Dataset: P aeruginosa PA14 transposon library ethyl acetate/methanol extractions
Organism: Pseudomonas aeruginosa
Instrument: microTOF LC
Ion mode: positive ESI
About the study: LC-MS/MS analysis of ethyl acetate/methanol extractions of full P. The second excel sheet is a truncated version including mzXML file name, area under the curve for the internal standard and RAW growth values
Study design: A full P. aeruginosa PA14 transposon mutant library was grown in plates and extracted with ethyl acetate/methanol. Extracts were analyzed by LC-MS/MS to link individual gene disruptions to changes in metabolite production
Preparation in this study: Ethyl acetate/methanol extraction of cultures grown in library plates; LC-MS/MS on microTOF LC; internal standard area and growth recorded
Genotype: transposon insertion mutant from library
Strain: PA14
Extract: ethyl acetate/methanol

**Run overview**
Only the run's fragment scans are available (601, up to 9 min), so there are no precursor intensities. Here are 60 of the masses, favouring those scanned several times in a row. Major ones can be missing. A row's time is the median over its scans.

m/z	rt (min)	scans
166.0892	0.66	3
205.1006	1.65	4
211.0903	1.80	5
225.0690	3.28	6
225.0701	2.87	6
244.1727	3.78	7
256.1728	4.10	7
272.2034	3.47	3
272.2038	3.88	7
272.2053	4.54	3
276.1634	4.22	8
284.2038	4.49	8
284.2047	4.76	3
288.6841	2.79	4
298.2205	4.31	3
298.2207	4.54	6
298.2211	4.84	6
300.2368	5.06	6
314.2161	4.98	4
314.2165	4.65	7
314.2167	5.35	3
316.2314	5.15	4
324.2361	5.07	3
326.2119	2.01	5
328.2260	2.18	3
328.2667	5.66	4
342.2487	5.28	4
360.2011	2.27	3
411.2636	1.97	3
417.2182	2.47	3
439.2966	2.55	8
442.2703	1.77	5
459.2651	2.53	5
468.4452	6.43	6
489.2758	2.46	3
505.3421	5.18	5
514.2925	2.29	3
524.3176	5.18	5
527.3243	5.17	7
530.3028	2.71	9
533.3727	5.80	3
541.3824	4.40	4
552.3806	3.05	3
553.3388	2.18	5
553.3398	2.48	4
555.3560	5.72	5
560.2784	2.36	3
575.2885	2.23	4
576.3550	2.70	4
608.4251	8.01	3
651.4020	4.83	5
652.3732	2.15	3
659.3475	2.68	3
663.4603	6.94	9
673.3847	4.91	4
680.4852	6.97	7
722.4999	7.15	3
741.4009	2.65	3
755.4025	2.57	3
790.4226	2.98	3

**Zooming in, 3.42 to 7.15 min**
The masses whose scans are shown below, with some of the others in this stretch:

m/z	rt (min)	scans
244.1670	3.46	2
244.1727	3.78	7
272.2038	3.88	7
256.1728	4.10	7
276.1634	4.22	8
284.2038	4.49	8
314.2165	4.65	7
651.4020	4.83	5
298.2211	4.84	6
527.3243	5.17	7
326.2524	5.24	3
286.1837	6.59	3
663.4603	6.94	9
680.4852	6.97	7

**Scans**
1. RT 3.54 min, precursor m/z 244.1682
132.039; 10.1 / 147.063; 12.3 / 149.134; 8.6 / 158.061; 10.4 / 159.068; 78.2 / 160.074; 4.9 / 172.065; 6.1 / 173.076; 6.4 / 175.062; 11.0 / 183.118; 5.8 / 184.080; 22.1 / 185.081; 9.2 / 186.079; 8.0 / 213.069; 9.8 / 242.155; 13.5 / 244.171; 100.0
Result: Likely formula C16H21NO ([M+H]+, ion C16H22NO+).
Peaks: m/z 149.134 C11H17+ loss of C5H5NO; m/z 158.061 C10H8NO+ loss of C6H14; m/z 183.118 C14H15+ loss of C2H7NO; m/z 244.171 C16H22NO+ precursor
Structure candidates for C16H21NO [M+H]+, most likely first: HHQ, CCCCCCCc1cc(=O)c2ccccc2[nH]1 (0.22); 2-(5-methylhexyl)-1H-quinolin-4-one, CC(C)CCCCc1cc(=O)c2ccccc2[nH]1 (0.04); none of these (0.74)

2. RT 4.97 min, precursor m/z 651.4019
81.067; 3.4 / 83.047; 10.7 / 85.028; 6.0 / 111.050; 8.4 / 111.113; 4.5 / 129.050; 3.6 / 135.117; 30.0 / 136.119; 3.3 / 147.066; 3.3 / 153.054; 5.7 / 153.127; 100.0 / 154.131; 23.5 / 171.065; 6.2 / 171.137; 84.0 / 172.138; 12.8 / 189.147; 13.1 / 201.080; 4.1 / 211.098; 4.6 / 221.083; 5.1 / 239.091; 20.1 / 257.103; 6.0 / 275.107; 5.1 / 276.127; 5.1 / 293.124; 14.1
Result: Composition C32H59O13+; not identified further. Likely class: Fatty Acyls.
Peaks: m/z 85.028 C4H5O2+; m/z 135.117 C10H15+; m/z 153.054 C8H9O3+; m/z 153.127 C10H17O+; m/z 171.065 C8H11O4+; m/z 171.137 C10H19O2+; m/z 189.147 C10H21O3+; m/z 211.098 C11H15O4+; m/z 221.083 C12H13O4+; m/z 239.091 C12H15O5+; m/z 257.103 C12H17O6+; m/z 275.107 C19H15O2+; m/z 293.124 C12H21O8+

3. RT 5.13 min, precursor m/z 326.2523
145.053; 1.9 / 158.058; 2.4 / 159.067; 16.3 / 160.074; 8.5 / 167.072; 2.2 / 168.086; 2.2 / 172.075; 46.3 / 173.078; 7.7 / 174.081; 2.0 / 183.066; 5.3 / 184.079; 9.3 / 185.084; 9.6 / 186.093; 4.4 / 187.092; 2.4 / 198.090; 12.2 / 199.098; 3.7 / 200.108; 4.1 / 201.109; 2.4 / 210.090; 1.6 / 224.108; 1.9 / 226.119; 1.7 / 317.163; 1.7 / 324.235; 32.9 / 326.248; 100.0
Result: Likely formula C22H31NO ([M+H]+, ion C22H32NO+).
Peaks: m/z 160.074 C10H10NO+; m/z 172.075 C11H10NO+; m/z 186.093 C12H12NO+; m/z 198.090 C13H12NO+; m/z 200.108 C13H14NO+; m/z 326.248 C22H32NO+ precursor

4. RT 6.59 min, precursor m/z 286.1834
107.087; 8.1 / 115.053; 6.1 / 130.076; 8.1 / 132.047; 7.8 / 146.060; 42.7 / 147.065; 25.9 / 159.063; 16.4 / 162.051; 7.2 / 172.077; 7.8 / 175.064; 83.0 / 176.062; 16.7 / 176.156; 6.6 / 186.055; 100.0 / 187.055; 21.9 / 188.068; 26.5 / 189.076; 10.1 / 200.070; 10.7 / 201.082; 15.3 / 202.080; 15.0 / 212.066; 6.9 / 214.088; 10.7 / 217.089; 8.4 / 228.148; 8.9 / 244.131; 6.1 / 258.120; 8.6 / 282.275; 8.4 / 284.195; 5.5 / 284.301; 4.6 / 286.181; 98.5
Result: Likely formula C18H23NO2 ([M+H]+, ion C18H24NO2+).
Peaks: m/z 107.087 C8H11+; m/z 115.053 C9H7+; m/z 146.060 C9H8NO+; m/z 172.077 C11H10NO+; m/z 186.055 C11H8NO2+; m/z 200.070 C12H10NO2+ loss of C6H14; m/z 214.088 C13H12NO2+ loss of C5H12; m/z 244.131 C15H18NO2+ loss of C3H6; m/z 286.181 C18H24NO2+ precursor
Structure candidates for C18H23NO2 [M+H]+, most likely first: 1-hydroxy-2-(non-1-en-1-yl)quinolin-4-one, CCCCCCCC=Cc1cc(=O)c2ccccc2n1O (0.31); CCCCCCCC=Cc1[nH]c2ccccc2c(=O)c1O (in silico) (0.09); none of these (0.60)

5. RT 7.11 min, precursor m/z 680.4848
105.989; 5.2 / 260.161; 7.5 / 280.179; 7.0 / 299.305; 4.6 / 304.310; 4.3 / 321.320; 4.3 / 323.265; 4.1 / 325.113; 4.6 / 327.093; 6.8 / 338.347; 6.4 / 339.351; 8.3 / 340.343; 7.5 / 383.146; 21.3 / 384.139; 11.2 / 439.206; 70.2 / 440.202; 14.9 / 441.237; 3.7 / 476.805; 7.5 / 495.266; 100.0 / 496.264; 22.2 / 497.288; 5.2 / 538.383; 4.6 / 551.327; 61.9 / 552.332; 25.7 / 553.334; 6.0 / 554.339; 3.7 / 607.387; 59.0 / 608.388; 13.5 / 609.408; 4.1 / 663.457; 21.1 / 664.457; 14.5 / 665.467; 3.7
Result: Composition C42H67NO4P+; not identified further.
Peaks: m/z 384.139 C21H23NO4P+; m/z 439.206 C26H32O4P+; m/z 440.202 C25H31NO4P+; m/z 495.266 C30H40O4P+; m/z 496.264 C29H39NO4P+; m/z 551.327 C34H48O4P+; m/z 607.387 C38H56O4P+ loss of C4H11N; m/z 609.408 C38H58O4P+ loss of C4H9N; m/z 663.457 C42H64O4P+ loss of NH3

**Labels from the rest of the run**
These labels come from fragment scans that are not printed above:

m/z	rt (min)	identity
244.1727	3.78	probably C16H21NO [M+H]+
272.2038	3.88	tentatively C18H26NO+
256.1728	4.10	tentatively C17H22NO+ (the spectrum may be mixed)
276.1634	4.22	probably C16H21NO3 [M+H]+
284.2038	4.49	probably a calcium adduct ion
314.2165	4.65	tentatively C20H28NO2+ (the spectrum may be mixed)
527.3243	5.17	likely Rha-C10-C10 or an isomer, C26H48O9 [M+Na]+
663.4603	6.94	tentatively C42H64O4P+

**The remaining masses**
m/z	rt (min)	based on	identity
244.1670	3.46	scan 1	probably C16H21NO [M+H]+
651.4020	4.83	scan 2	C32H59O13+
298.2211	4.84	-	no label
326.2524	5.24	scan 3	probably C22H31NO [M+H]+
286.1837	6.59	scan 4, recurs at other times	probably C18H23NO2 [M+H]+ (perhaps background, or a peak's tail)
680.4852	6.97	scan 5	C42H67NO4P+